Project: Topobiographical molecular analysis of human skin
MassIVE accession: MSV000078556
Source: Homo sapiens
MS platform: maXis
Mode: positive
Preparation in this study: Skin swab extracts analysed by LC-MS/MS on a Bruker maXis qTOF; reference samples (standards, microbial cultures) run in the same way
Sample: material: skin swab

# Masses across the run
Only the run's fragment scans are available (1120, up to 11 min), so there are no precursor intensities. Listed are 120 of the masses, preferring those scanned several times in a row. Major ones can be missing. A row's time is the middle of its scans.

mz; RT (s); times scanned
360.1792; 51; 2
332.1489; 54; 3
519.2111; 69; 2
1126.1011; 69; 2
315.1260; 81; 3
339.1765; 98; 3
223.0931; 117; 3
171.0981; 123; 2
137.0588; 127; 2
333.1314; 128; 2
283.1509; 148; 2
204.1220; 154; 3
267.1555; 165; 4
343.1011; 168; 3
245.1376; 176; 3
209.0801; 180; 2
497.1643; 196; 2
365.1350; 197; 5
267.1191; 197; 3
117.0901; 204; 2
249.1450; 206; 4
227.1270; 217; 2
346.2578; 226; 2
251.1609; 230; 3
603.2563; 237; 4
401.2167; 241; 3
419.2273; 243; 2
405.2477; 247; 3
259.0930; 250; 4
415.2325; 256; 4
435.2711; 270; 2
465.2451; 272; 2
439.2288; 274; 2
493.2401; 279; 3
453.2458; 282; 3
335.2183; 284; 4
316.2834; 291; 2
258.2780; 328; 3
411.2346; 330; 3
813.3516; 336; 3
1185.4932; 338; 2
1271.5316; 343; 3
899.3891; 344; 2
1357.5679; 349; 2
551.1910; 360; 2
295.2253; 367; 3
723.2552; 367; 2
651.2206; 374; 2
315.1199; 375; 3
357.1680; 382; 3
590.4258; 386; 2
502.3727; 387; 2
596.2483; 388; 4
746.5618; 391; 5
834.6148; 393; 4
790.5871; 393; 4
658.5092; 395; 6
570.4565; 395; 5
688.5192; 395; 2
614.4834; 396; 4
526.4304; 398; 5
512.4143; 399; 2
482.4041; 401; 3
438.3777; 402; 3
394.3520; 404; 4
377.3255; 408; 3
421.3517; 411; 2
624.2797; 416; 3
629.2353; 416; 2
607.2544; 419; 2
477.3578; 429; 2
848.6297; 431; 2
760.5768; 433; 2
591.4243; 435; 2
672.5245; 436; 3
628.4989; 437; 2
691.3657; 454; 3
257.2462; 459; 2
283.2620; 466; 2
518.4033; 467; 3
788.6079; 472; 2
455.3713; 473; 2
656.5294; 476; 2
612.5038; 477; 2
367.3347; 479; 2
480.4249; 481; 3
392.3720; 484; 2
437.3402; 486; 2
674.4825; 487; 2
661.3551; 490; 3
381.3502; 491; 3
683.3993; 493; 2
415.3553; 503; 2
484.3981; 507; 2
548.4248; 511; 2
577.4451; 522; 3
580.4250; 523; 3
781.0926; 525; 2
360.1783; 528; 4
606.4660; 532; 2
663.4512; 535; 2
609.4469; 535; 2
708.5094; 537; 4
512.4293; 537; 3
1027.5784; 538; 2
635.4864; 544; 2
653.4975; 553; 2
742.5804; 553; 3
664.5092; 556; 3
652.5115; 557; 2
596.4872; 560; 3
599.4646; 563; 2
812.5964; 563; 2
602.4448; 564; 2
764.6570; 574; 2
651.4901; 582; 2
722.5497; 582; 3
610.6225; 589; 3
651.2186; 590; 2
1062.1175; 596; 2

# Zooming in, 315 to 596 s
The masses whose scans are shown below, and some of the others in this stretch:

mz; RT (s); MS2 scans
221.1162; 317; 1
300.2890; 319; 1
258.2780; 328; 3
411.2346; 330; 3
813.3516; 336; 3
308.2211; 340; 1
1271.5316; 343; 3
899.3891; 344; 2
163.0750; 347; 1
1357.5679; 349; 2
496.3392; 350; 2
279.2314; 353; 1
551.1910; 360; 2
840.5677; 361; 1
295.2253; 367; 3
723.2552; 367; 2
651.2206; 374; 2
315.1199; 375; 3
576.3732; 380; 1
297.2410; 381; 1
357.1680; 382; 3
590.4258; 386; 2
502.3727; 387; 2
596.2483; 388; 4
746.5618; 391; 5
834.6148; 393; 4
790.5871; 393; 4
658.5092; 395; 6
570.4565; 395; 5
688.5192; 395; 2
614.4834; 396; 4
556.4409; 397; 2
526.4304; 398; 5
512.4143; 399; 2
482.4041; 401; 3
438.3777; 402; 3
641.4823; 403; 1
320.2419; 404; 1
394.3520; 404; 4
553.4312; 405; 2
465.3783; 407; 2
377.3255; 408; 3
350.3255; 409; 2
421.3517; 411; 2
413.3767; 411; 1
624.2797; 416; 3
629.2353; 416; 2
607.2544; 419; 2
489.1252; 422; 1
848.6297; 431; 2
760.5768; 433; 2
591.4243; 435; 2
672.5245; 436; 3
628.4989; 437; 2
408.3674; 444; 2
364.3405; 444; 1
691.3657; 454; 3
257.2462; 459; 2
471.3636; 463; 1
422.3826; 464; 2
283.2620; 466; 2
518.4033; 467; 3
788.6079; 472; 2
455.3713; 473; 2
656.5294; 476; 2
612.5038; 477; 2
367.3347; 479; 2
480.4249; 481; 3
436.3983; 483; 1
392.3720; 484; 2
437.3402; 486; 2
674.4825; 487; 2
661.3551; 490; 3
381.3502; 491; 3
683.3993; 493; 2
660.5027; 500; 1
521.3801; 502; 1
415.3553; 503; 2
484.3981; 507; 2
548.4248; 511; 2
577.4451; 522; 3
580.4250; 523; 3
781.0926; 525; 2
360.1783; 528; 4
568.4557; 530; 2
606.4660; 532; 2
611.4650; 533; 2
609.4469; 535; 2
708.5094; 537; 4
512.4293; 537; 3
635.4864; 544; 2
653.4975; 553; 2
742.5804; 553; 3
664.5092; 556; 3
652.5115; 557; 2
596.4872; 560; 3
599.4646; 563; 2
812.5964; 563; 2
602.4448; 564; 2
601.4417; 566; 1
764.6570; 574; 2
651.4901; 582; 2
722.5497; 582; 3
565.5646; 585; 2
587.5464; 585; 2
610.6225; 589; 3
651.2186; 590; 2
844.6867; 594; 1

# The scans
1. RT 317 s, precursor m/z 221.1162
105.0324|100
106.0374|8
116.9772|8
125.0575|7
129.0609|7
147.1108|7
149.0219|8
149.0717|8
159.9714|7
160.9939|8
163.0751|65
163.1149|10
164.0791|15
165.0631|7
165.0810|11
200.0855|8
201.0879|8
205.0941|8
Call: Composition C13H17O3+; not identified further. This scan alone may not settle the call.
Peak formulas, by exact mass:
  163.0751 C10H11O2+ (loss of C3H6O)
  149.0219 C8H5O3+ (loss of C5H12)
  125.0575 C7H9O2+ (loss of C6H8O)
  105.0324 C7H5O+

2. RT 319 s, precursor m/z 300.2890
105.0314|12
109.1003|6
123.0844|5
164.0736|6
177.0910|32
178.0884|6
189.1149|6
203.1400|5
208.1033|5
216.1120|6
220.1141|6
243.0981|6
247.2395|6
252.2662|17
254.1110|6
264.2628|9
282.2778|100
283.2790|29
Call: Composition C18H38NO2+; not identified further.
Peak formulas, by exact mass:
  282.2778 C18H36NO+ (loss of H2O)
  252.2662 C17H34N+ (loss of CH4O2)
  247.2395 C18H31+ (loss of 2 H2O + NH3)
  109.1003 C8H13+

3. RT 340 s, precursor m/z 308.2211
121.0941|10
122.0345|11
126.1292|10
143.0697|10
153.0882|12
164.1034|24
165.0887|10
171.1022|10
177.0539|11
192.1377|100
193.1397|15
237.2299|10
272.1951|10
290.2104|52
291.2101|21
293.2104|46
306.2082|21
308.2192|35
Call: Ion formula probably C18H30NO3+.
Peak formulas, by exact mass:
  308.2192 C18H30NO3+ precursor
  290.2104 C18H28NO2+ (loss of H2O)
  192.1377 C12H18NO+
  171.1022 C9H15O3+
  165.0887 C10H13O2+
  143.0697 C7H11O3+

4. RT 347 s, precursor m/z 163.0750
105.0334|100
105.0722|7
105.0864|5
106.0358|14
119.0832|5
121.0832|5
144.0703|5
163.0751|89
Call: Composition C10H11O2+; not identified further.
Structure candidates for C10H10O2 [M+H]+, most likely first:
  Benzoylacetone, CC(=O)CC(=O)c1ccccc1, p=0.31
  Allyl benzoate, C=CCOC(=O)c1ccccc1, p=0.10
  not listed, p=0.59
Peak formulas, by exact mass:
  163.0751 C10H11O2+ precursor
  119.0832 C9H11+ (loss of CO2)
  105.0334 C7H5O+ (loss of C3H6O)

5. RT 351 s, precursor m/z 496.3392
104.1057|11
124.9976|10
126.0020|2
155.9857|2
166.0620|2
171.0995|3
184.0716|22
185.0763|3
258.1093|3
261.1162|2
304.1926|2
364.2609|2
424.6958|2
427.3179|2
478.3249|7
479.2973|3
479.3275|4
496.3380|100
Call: Composition C24H51NO7P+; not identified further. Class: Glycerophospholipids.
Peak formulas, by exact mass:
  496.3380 C24H51NO7P+ precursor
  478.3249 C24H49NO6P+ (loss of H2O)
  427.3179 C21H48O6P+ (loss of C3H3NO)
  364.2609 C18H39NO4P+
  184.0716 C5H15NO4P+
  171.0995 C9H15O3+
  166.0620 C5H13NO3P+
  124.9976 C2H6O4P+
  104.1057 C5H14NO+

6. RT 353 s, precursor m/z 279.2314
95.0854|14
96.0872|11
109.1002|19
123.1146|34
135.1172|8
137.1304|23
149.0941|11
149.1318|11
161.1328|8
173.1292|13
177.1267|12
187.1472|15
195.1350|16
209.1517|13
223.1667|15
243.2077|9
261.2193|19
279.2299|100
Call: Composition C18H31O2+; not identified further.
Peak formulas, by exact mass:
  279.2299 C18H31O2+ precursor
  261.2193 C18H29O+ (loss of H2O)
  243.2077 C18H27+ (loss of 2 H2O)
  223.1667 C14H23O2+ (loss of C4H8)
  209.1517 C13H21O2+ (loss of C5H10)
  195.1350 C12H19O2+ (loss of C6H12)
  177.1267 C12H17O+
  161.1328 C12H17+
  149.1318 C11H17+
  149.0941 C10H13O+
  137.1304 C10H17+
  135.1172 C10H15+
  123.1146 C9H15+
  109.1002 C8H13+
  95.0854 C7H11+

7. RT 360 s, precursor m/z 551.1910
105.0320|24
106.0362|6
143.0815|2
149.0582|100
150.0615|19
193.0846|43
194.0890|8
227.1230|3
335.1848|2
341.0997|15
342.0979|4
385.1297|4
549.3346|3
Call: Likely formula C30H30O10 ([M+H]+, ion C30H31O10+). Class: Benzene and substituted derivatives.
Structure candidates for C30H30O10 [M+H]+, most likely first:
  O=C(OCCOCCOC(=O)c1ccccc1C(=O)OCCOCCOC(=O)c1ccccc1)c1ccccc1 (in silico), p=0.22
  not listed, p=0.78
Peak formulas, by exact mass:
  341.0997 C19H17O6+
  193.0846 C11H13O3+
  149.0582 C9H9O2+
  105.0320 C7H5O+

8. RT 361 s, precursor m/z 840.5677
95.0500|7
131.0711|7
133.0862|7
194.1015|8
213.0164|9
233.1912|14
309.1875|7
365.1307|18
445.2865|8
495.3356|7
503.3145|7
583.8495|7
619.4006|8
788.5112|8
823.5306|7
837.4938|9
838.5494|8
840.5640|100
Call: Ion formula probably C42H82NO15+. This spectrum alone may not be enough to confirm it.
Peak formulas, by exact mass:
  840.5640 C42H82NO15+ precursor
  823.5306 C42H79O15+ (loss of NH3)
  788.5112 C41H74NO13+
  619.4006 C32H59O11+
  503.3145 C26H47O9+
  445.2865 C34H37+
  309.1875 C14H29O7+
  233.1912 C16H25O+
  194.1015 C7H16NO5+
  133.0862 C6H13O3+
  131.0711 C6H11O3+
  95.0500 C6H7O+

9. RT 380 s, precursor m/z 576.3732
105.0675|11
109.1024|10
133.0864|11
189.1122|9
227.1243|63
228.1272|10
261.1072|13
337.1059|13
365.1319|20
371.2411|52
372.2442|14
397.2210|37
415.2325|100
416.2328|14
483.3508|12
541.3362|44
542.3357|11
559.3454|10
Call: Ion formula probably C29H54NO10+.
Peak formulas, by exact mass:
  559.3454 C29H51O10+ (loss of NH3)
  542.3357 C28H48NO9+
  541.3362 C29H49O9+ (loss of H2O + NH3)
  483.3508 C24H51O9+ (loss of C5H3NO)
  415.2325 C21H35O8+
  371.2411 C20H35O6+
  227.1243 C12H19O4+
  189.1122 C9H17O4+
  133.0864 C6H13O3+
  109.1024 C8H13+
  105.0675 C8H9+

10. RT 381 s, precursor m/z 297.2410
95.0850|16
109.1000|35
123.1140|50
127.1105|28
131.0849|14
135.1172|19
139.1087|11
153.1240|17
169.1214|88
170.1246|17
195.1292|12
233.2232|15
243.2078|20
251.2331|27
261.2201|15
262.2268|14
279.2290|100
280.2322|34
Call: Composition C18H33O3+; not identified further.
Peak formulas, by exact mass:
  279.2290 C18H31O2+ (loss of H2O)
  261.2201 C18H29O+ (loss of 2 H2O)
  251.2331 C17H31O+ (loss of CH2O2)
  243.2078 C18H27+ (loss of 3 H2O)
  233.2232 C17H29+ (loss of CH2O2 + H2O)
  169.1214 C10H17O2+
  135.1172 C10H15+
  131.0849 C10H11+
  127.1105 C8H15O+
  109.1000 C8H13+
  95.0850 C7H11+

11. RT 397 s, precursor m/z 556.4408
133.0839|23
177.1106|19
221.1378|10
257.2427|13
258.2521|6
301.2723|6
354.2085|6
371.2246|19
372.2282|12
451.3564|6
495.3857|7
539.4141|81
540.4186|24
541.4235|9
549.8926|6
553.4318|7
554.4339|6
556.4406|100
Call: Likely formula C28H58O9 ([M+NH4]+, ion C28H62NO9+). Class: Organooxygen compounds.
Structure candidates for C28H58O9 [M+NH4]+, most likely first:
  Octaethylene glycol monododecyl ether, CCCCCCCCCCCCOCCOCCOCCOCCOCCOCCOCCOCCO, p=0.46
  not listed, p=0.54
Peak formulas, by exact mass:
  539.4141 C28H59O9+ (loss of NH3)
  495.3857 C26H55O8+ (loss of C2H7NO)
  451.3564 C24H51O7+
  371.2246 C16H35O9+
  301.2723 C18H37O3+
  221.1378 C10H21O5+
  177.1106 C8H17O4+
  133.0839 C6H13O3+

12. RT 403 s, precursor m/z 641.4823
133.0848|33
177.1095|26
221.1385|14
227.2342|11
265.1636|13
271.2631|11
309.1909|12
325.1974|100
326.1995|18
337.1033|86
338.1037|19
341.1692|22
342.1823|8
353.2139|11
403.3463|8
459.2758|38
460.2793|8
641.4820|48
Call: Likely formula C33H68O11 ([M+H]+, ion C33H69O11+). Class: Organooxygen compounds.
Structure candidates for C33H68O11 [M+H]+, most likely first:
  C13-Alcohol-10-ethoxylate, CCCCCCCCCCCCCOCCOCCOCCOCCOCCOCCOCCOCCOCCOCCO, p=0.23
  CC(C)CCCCCCCCCCOCCOCCOCCOCCOCCOCCOCCOCCOCCOCCO, p=0.07
  not listed, p=0.70
Peak formulas, by exact mass:
  641.4820 C33H69O11+ precursor
  459.2758 C20H43O11+
  353.2139 C16H33O8+
  325.1974 C18H29O5+
  309.1909 C14H29O7+
  271.2631 C17H35O2+
  265.1636 C12H25O6+
  227.2342 C15H31O+
  221.1385 C10H21O5+
  177.1095 C8H17O4+
  133.0848 C6H13O3+

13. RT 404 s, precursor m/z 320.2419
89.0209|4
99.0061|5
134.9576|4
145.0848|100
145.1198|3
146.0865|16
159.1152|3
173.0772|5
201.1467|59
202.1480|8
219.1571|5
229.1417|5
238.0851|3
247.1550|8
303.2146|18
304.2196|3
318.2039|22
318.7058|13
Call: Likely formula C16H30O5 ([M+NH4]+, ion C16H34NO5+).
Peak formulas, by exact mass:
  303.2146 C16H31O5+ (loss of NH3)
  247.1550 C12H23O5+ (loss of C4H11N)
  219.1571 C11H23O4+
  201.1467 C11H21O3+
  145.0848 C7H13O3+
  99.0061 C4H3O3+

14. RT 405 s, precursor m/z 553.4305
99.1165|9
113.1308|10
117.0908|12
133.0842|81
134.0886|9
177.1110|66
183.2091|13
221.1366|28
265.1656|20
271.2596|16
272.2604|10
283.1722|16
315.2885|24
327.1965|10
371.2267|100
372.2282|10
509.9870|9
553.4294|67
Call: Likely formula C29H60O9 ([M+H]+, ion C29H61O9+). Class: Organooxygen compounds.
Structure candidates for C29H60O9 [M+H]+, most likely first:
  CCCCCCCCCCCCCOCCOCCOCCOCCOCCOCCOCCOCCO, p=0.36
  CC(C)CCCCCCCCCCOCCOCCOCCOCCOCCOCCOCCOCCO, p=0.05
  not listed, p=0.59
Peak formulas, by exact mass:
  553.4294 C29H61O9+ precursor
  371.2267 C16H35O9+
  327.1965 C14H31O8+
  315.2885 C19H39O3+
  283.1722 C12H27O7+
  271.2596 C17H35O2+
  265.1656 C12H25O6+
  221.1366 C10H21O5+
  183.2091 C13H27+
  177.1110 C8H17O4+
  133.0842 C6H13O3+
  117.0908 C6H13O2+
  113.1308 C8H17+
  99.1165 C7H15+

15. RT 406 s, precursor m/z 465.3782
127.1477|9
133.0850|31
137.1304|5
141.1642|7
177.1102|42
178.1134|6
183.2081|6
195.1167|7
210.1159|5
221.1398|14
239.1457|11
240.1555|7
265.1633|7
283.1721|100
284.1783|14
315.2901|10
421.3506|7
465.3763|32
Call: Likely formula C25H52O7 ([M+H]+, ion C25H53O7+). Class: Organooxygen compounds.
Structure candidates for C25H52O7 [M+H]+, most likely first:
  CCCCCCCCCCCCCOCCOCCOCCOCCOCCOCCO, p=0.21
  CC(C)CCCCCCCCCCOCCOCCOCCOCCOCCOCCO, p=0.12
  not listed, p=0.67
Peak formulas, by exact mass:
  465.3763 C25H53O7+ precursor
  421.3506 C23H49O6+ (loss of C2H4O)
  315.2901 C19H39O3+
  283.1721 C12H27O7+
  265.1633 C12H25O6+
  239.1457 C10H23O6+
  183.2081 C13H27+
  141.1642 C10H21+
  137.1304 C10H17+
  127.1477 C9H19+

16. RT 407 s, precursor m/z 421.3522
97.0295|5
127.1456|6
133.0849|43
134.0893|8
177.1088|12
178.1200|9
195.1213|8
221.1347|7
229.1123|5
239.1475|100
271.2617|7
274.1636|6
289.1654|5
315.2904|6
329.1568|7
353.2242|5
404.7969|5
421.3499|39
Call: Likely formula C23H48O6 ([M+H]+, ion C23H49O6+).
Structure candidates for C23H48O6 [M+H]+, most likely first:
  2-[2-[2-[2-(2-tridecoxyethoxy)ethoxy]ethoxy]ethoxy]ethanol, CCCCCCCCCCCCCOCCOCCOCCOCCOCCO, p=0.15
  CC(C)CCCCCCCCCCOCCOCCOCCOCCOCCO, p=0.04
  not listed, p=0.81
Peak formulas, by exact mass:
  421.3499 C23H49O6+ precursor
  315.2904 C19H39O3+
  271.2617 C17H35O2+
  239.1475 C10H23O6+
  221.1347 C10H21O5+
  195.1213 C8H19O5+
  127.1456 C9H19+
  97.0295 C5H5O2+

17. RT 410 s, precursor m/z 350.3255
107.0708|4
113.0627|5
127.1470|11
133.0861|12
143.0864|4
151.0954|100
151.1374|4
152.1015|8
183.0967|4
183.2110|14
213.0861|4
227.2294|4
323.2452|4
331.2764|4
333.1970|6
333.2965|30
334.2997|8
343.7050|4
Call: Likely formula C19H40O4 ([M+NH4]+, ion C19H44NO4+).
Structure candidates for C19H40O4 [M+NH4]+, most likely first:
  2-[2-(2-tridecoxyethoxy)ethoxy]ethanol, CCCCCCCCCCCCCOCCOCCOCCO, p=0.10
  2-[2-[2-(11-methyldodecoxy)ethoxy]ethoxy]ethanol, CC(C)CCCCCCCCCCOCCOCCOCCO, p=0.04
  not listed, p=0.86
Peak formulas, by exact mass:
  333.2965 C19H41O4+ (loss of NH3)
  183.2110 C13H27+
  151.0954 C6H15O4+
  127.1470 C9H19+
  107.0708 C4H11O3+

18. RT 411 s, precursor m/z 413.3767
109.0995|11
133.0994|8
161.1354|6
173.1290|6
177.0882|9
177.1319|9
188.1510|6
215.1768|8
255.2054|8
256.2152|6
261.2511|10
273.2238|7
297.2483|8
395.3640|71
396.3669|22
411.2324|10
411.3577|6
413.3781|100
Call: Composition C29H49O+; not identified further. Class: Steroids and steroid derivatives.
Structure candidates for C29H48O [M+H]+, most likely first:
  24-Methylenelophenol, C=C(CCC(C)C1CCC2C3=CCC4C(C)C(O)CCC4(C)C3CCC21C)C(C)C, p=0.25
  4,4-dimethyl-8,14-cholestadien-3beta-ol, CC(C)CCCC(C)C1CC=C2C3=C(CCC21C)C1(C)CCC(O)C(C)(C)C1CC3, p=0.13
  CC(C)=CCCC(C)C1CCC2(C)C3=C(CCC12C)C1CCC(O)C(C)(C)C1CC3, p=0.06
  not listed, p=0.56
Peak formulas, by exact mass:
  413.3781 C29H49O+ precursor
  395.3640 C29H47+ (loss of H2O)
  215.1768 C16H23+
  133.0994 C10H13+
  109.0995 C8H13+

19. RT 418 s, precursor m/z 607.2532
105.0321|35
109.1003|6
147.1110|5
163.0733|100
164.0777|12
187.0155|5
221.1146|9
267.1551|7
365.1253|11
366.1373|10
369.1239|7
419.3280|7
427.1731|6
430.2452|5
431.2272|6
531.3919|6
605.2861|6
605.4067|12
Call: Composition C34H39O10+; not identified further. This ion alone may not settle the call.
Peak formulas, by exact mass:
  427.1731 C24H27O7+
  365.1253 C18H21O8+
  267.1551 C15H23O4+
  221.1146 C13H17O3+
  163.0733 C10H11O2+
  109.1003 C8H13+
  105.0321 C7H5O+

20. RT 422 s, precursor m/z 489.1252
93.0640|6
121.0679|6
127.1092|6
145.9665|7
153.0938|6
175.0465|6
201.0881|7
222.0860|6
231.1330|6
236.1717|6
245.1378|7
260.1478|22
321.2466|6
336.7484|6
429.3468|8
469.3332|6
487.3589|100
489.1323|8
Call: Ion formula probably C21H22ClN6O6+. This scan alone may not settle the call. Some main peaks are unassigned, so the spectrum may be mixed.

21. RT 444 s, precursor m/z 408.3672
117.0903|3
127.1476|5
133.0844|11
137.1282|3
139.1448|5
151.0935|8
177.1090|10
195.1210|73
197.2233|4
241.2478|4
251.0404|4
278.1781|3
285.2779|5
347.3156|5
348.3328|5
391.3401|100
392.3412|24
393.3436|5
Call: Likely formula C22H46O5 ([M+NH4]+, ion C22H50NO5+).
Structure candidates for C22H46O5 [M+NH4]+, most likely first:
  2-[2-[2-(2-tetradecoxyethoxy)ethoxy]ethoxy]ethanol, CCCCCCCCCCCCCCOCCOCCOCCOCCO, p=0.45
  CCCCCCCCCCC(C)CCOCCOCCOCCOCCO (in silico), p=0.03
  not listed, p=0.52
Peak formulas, by exact mass:
  391.3401 C22H47O5+ (loss of NH3)
  347.3156 C20H43O4+ (loss of C2H7NO)
  197.2233 C14H29+
  195.1210 C8H19O5+
  177.1090 C8H17O4+
  127.1476 C9H19+

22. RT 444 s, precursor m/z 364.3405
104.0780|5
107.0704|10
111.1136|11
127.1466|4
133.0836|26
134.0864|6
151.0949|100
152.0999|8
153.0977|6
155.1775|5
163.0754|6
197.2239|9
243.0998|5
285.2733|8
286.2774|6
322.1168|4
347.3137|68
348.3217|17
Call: Likely formula C20H42O4 ([M+NH4]+, ion C20H46NO4+).
Structure candidates for C20H42O4 [M+NH4]+, most likely first:
  2-[2-(2-tetradecoxyethoxy)ethoxy]ethanol, CCCCCCCCCCCCCCOCCOCCOCCO, p=0.47
  not listed, p=0.53
Peak formulas, by exact mass:
  347.3137 C20H43O4+ (loss of NH3)
  197.2239 C14H29+
  155.1775 C11H23+
  151.0949 C6H15O4+
  127.1466 C9H19+
  107.0704 C4H11O3+

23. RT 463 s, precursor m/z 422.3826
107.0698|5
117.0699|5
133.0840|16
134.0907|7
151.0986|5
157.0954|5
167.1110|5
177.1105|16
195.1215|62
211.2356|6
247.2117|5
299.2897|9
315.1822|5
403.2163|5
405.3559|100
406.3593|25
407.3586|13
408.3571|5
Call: Likely formula C23H48O5 ([M+NH4]+, ion C23H52NO5+). Class: Organooxygen compounds.
Structure candidates for C23H48O5 [M+NH4]+, most likely first:
  2-[2-[2-(2-pentadecoxyethoxy)ethoxy]ethoxy]ethanol, CCCCCCCCCCCCCCCOCCOCCOCCOCCO, p=0.46
  CC(C)CCCC(C)CCCC(C)CCOCCOCCOCCOCCO, p=0.03
  not listed, p=0.51
Peak formulas, by exact mass:
  405.3559 C23H49O5+ (loss of NH3)
  195.1215 C8H19O5+
  117.0699 C9H9+
  107.0698 C4H11O3+

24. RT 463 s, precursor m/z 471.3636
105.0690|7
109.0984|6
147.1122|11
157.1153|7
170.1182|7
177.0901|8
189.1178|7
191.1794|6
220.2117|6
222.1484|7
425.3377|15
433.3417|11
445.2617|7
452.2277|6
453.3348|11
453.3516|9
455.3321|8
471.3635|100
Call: Composition C25H52NaO6+; not identified further. This ion alone may not settle the call.

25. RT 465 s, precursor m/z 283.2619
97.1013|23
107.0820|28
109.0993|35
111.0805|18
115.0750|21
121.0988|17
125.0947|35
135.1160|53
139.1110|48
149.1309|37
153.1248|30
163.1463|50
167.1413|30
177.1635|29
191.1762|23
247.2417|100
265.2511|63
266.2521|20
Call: Composition C18H35O2+; not identified further.
Peak formulas, by exact mass:
  265.2511 C18H33O+ (loss of H2O)
  247.2417 C18H31+ (loss of 2 H2O)
  167.1413 C11H19O+
  153.1248 C10H17O+
  149.1309 C11H17+
  139.1110 C9H15O+
  135.1160 C10H15+
  125.0947 C8H13O+
  121.0988 C9H13+
  115.0750 C6H11O2+
  111.0805 C7H11O+
  109.0993 C8H13+
  97.1013 C7H13+

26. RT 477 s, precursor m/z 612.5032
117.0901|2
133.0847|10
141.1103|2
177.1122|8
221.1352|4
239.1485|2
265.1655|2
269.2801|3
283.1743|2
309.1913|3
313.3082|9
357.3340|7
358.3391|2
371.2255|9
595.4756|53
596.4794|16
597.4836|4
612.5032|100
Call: Composition C32H70NO9+; not identified further. This ion alone may not settle the call.
Peak formulas, by exact mass:
  612.5032 C32H70NO9+ precursor
  595.4756 C32H67O9+ (loss of NH3)
  371.2255 C16H35O9+
  313.3082 C20H41O2+
  269.2801 C18H37O+
  221.1352 C10H21O5+

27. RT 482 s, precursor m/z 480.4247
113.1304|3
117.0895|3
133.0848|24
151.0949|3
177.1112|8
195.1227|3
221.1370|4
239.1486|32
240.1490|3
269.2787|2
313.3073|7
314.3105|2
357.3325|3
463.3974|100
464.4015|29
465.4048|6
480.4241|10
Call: Likely formula C26H54O6 ([M+NH4]+, ion C26H58NO6+). Class: Organooxygen compounds.
Structure candidates for C26H54O6 [M+NH4]+, most likely first:
  2-[2-[2-[2-(2-hexadecoxyethoxy)ethoxy]ethoxy]ethoxy]ethanol, CCCCCCCCCCCCCCCCOCCOCCOCCOCCOCCO, p=0.46
  not listed, p=0.54
Peak formulas, by exact mass:
  480.4241 C26H58NO6+ precursor
  463.3974 C26H55O6+ (loss of NH3)
  239.1486 C10H23O6+

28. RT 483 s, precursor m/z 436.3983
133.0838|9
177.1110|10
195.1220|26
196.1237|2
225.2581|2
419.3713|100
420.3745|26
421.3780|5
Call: Likely formula C24H50O5 ([M+NH4]+, ion C24H54NO5+). Class: Organooxygen compounds.
Structure candidates for C24H50O5 [M+NH4]+, most likely first:
  2-[2-[2-(2-hexadecoxyethoxy)ethoxy]ethoxy]ethanol, CCCCCCCCCCCCCCCCOCCOCCOCCOCCO, p=0.50
  not listed, p=0.50
Peak formulas, by exact mass:
  419.3713 C24H51O5+ (loss of NH3)
  195.1220 C8H19O5+

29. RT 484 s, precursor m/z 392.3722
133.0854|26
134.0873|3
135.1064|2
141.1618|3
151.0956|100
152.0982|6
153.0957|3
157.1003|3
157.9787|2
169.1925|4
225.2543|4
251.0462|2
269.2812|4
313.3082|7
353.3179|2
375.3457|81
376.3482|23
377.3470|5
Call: Likely formula C22H46O4 ([M+NH4]+, ion C22H50NO4+).
Structure candidates for C22H46O4 [M+NH4]+, most likely first:
  2-[2-(2-hexadecoxyethoxy)ethoxy]ethanol, CCCCCCCCCCCCCCCCOCCOCCOCCO, p=0.29
  2-[2-[2-(2-hexyldecoxy)ethoxy]ethoxy]ethanol, CCCCCCCCC(CCCCCC)COCCOCCOCCO, p=0.12
  not listed, p=0.59
Peak formulas, by exact mass:
  375.3457 C22H47O4+ (loss of NH3)
  313.3082 C20H41O2+
  151.0956 C6H15O4+

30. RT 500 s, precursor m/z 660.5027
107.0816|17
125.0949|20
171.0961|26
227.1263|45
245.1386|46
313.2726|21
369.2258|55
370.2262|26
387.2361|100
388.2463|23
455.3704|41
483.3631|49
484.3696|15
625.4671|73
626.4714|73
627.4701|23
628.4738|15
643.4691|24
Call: Likely formula C36H66O9 ([M+NH4]+, ion C36H70NO9+).
Peak formulas, by exact mass:
  643.4691 C36H67O9+ (loss of NH3)
  625.4671 C36H65O8+ (loss of H2O + NH3)
  483.3631 C28H51O6+
  455.3704 C27H51O5+
  387.2361 C20H35O7+
  313.2726 C19H37O3+
  245.1386 C12H21O5+
  227.1263 C12H19O4+
  125.0949 C8H13O+

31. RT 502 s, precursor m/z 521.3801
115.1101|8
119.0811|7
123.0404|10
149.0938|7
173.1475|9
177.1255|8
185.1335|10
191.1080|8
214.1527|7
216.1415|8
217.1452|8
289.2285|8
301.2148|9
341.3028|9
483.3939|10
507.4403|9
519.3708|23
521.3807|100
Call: Ion formula probably C29H54NaO6+. This ion alone may not settle the call.

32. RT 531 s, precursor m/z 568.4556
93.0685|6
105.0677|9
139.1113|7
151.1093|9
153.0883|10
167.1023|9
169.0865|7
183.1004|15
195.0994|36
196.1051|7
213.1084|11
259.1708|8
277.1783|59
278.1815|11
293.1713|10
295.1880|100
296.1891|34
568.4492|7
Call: Likely formula C33H58O6 ([M+NH4]+, ion C33H62NO6+).
Peak formulas, by exact mass:
  568.4492 C33H62NO6+ precursor
  295.1880 C17H27O4+
  293.1713 C17H25O4+
  277.1783 C17H25O3+
  259.1708 C17H23O2+
  213.1084 C11H17O4+
  195.0994 C11H15O3+
  183.1004 C10H15O3+
  169.0865 C9H13O3+
  153.0883 C9H13O2+
  151.1093 C10H15O+
  139.1113 C9H15O+
  105.0677 C8H9+
  93.0685 C7H9+

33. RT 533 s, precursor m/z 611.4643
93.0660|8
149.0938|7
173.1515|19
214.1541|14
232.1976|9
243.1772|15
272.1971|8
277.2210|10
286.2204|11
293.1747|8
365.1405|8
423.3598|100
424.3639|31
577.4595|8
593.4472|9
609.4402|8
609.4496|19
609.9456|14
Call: Ion formula probably C39H63O5+. This spectrum alone may not be enough to confirm it.
Peak formulas, by exact mass:
  593.4472 C39H61O4+ (loss of H2O)
  423.3598 C30H47O+
  293.1747 C17H25O4+
  173.1515 C10H21O2+
  149.0938 C10H13O+

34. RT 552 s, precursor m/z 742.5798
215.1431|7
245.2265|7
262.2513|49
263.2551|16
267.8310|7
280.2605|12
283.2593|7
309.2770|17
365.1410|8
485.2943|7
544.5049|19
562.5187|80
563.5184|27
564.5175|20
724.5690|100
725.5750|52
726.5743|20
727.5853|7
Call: Likely formula C42H79NO9 ([M+H]+, ion C42H80NO9+). Class: Sphingolipids.
Peak formulas, by exact mass:
  724.5690 C42H78NO8+ (loss of H2O)
  563.5184 C40H67O+
  562.5187 C36H68NO3+
  544.5049 C36H66NO2+
  309.2770 C20H37O2+
  283.2593 C18H35O2+
  280.2605 C18H34NO+
  262.2513 C18H32N+
  245.2265 C18H29+
  215.1431 C15H19O+

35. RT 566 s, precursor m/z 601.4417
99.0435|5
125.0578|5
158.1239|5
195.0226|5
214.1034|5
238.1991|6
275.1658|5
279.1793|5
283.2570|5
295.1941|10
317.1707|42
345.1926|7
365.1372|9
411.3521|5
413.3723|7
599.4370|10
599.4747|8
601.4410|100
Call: Ion formula probably C35H62NaO6+. This ion alone may not settle the call.

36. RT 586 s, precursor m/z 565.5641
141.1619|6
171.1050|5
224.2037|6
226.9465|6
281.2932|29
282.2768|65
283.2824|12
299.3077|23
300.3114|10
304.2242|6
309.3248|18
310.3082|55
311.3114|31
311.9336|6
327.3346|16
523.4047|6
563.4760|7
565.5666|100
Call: [M+H]+ of C36H72N2O2; probably N-[2-(hexadecanoylamino)ethyl]octadecanamide, CCCCCCCCCCCCCCCCCC(=O)NCCNC(=O)CCCCCCCCCCCCCCC or a near isomer. Class: Fatty Acyls.
Peak formulas, by exact mass:
  565.5666 C36H73N2O2+ precursor
  327.3346 C20H43N2O+
  310.3082 C20H40NO+
  309.3248 C20H41N2+
  282.2768 C18H36NO+
  281.2932 C18H37N2+
  141.1619 C10H21+

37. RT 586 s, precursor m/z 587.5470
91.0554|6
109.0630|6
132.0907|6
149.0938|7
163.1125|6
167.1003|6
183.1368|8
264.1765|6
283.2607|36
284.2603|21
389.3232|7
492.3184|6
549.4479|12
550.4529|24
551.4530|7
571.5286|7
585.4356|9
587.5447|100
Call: Elutes with scan 36, and the two masses fit one molecule, C36H72N2O2, as [M+H]+ there and [M+Na]+ here. That would make the ion C36H72N2NaO2+.

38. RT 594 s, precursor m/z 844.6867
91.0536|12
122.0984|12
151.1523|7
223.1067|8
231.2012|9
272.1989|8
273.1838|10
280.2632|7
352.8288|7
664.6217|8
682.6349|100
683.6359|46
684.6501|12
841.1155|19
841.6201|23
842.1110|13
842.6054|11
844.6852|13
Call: Likely formula C48H93NO10 ([M+H]+, ion C48H94NO10+).
Peak formulas, by exact mass:
  844.6852 C48H94NO10+ precursor
  684.6501 C42H86NO5+
  682.6349 C42H84NO5+
  664.6217 C42H82NO4+
  280.2632 C18H34NO+
  273.1838 C18H25O2+
  272.1989 C18H26NO+
  91.0536 C7H7+

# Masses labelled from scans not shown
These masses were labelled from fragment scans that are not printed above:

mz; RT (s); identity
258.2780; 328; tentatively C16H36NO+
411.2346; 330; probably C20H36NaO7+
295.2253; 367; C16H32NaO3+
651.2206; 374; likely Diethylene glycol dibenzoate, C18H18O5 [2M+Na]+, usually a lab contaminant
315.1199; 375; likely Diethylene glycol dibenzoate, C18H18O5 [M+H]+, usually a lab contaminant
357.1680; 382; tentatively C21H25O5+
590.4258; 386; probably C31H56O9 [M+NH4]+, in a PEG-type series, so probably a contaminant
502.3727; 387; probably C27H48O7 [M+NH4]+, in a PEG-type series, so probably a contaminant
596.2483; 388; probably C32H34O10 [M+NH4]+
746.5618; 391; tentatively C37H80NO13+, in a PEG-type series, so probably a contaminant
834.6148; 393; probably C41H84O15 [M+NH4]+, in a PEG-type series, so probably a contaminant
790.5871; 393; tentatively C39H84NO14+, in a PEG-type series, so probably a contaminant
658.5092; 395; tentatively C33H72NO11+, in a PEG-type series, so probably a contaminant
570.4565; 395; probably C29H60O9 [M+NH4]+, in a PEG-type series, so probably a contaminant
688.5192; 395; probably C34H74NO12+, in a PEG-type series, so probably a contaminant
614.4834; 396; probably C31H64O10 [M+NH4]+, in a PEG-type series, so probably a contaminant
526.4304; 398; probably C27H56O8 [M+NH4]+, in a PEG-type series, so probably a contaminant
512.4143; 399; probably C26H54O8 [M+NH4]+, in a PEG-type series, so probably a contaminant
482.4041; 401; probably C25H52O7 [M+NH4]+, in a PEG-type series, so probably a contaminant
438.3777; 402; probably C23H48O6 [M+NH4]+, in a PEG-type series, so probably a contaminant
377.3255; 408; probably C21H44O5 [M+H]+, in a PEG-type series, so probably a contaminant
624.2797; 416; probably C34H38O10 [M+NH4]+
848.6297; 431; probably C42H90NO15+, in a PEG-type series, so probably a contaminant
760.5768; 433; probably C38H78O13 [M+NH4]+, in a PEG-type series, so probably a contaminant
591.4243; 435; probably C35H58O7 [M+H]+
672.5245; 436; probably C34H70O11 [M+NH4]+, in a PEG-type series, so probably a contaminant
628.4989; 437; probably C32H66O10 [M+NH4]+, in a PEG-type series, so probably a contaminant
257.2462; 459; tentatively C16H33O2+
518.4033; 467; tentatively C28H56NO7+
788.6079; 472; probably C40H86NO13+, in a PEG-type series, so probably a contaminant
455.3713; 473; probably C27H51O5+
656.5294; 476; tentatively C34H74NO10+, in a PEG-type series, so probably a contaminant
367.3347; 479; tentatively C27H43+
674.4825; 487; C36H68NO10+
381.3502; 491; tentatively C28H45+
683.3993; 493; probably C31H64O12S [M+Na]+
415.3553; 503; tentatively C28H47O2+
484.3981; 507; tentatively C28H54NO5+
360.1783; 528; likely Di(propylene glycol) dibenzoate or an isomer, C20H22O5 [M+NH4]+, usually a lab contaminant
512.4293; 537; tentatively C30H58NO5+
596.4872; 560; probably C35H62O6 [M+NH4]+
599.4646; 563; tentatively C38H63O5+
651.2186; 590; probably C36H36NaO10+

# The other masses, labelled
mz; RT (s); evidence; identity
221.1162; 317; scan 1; probably C13H17O3+
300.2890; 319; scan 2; C18H38NO2+
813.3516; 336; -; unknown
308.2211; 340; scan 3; tentatively C18H30NO3+
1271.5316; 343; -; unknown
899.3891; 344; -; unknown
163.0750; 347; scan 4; C10H11O2+
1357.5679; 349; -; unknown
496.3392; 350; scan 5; C24H51NO7P+
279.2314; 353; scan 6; C18H31O2+
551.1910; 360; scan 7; probably C30H30O10 [M+H]+
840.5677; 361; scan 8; tentatively C42H82NO15+
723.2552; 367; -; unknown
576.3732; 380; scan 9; tentatively C29H54NO10+
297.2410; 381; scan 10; C18H33O3+
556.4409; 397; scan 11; probably C28H58O9 [M+NH4]+, in a PEG-type series, so probably a contaminant
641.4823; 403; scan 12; probably C33H68O11 [M+H]+, in a PEG-type series, so probably a contaminant
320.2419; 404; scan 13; probably C16H30O5 [M+NH4]+
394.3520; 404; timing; probably [M+NH4]+ of the molecule that gives 377.3255 (C21H44O5), in a PEG-type series, so probably a contaminant
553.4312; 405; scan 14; probably C29H60O9 [M+H]+, in a PEG-type series, so probably a contaminant
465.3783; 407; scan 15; probably C25H52O7 [M+H]+, in a PEG-type series, so probably a contaminant
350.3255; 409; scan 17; probably C19H40O4 [M+NH4]+, in a PEG-type series, so probably a contaminant
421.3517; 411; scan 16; probably C23H48O6 [M+H]+, in a PEG-type series, so probably a contaminant
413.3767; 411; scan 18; C29H49O+
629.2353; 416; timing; probably [M+Na]+ of the molecule that gives 624.2797 (C34H38O10)
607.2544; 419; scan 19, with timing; probably [M+H]+ of the molecule that gives 624.2797 (C34H38O10)
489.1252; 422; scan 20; tentatively C21H22ClN6O6+ (the spectrum may be mixed)
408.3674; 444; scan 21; probably C22H46O5 [M+NH4]+, in a PEG-type series, so probably a contaminant
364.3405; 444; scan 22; probably C20H42O4 [M+NH4]+, in a PEG-type series, so probably a contaminant
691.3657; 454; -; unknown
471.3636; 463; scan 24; probably C25H52NaO6+
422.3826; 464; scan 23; probably C23H48O5 [M+NH4]+, in a PEG-type series, so probably a contaminant
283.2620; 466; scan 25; C18H35O2+
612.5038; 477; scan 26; probably C32H70NO9+, in a PEG-type series, so probably a contaminant
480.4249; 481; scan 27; probably C26H54O6 [M+NH4]+, in a PEG-type series, so probably a contaminant
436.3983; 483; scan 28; probably C24H50O5 [M+NH4]+, in a PEG-type series, so probably a contaminant
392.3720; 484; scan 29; probably C22H46O4 [M+NH4]+, in a PEG-type series, so probably a contaminant
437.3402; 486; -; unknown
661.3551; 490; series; probably an ethoxylated polymer, in a series 44.026 Da apart in neutral mass
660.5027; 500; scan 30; probably C36H66O9 [M+NH4]+
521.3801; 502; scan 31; tentatively C29H54NaO6+
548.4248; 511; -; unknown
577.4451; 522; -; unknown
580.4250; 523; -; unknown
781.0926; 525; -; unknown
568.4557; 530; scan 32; probably C33H58O6 [M+NH4]+
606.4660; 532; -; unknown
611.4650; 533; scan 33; tentatively C39H63O5+
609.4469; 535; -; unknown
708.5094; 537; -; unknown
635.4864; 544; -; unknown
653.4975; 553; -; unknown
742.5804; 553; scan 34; probably C42H79NO9 [M+H]+
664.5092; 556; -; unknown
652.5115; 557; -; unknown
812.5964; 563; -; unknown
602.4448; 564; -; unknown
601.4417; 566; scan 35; tentatively C35H62NaO6+
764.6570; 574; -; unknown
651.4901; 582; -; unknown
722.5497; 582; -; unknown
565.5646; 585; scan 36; likely N-[2-(hexadecanoylamino)ethyl]octadecanamide or an isomer, C36H72N2O2 [M+H]+, usually a lab contaminant
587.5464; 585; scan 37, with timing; probably [M+Na]+ of the molecule that gives 565.5646 (likely N-[2-(hexadecanoylamino)ethyl]octadecanamide or an isomer), usually a lab contaminant
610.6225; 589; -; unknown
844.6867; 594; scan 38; probably C48H93NO10 [M+H]+

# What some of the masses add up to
- At 408 s, 2 masses probably come from one molecule, C21H44O5, in a PEG-type series, so probably a contaminant: 377.3255 [M+H]+ and 394.3520 [M+NH4]+.
- At 416 s, 3 masses probably come from one molecule, C34H38O10: 624.2797 [M+NH4]+, 607.2544 [M+H]+ and 629.2353 [M+Na]+.
- At 585 s, 2 masses probably come from one molecule, likely N-[2-(hexadecanoylamino)ethyl]octadecanamide or an isomer (C36H72N2O2), usually a lab contaminant: 565.5646 [M+H]+ and 587.5464 [M+Na]+.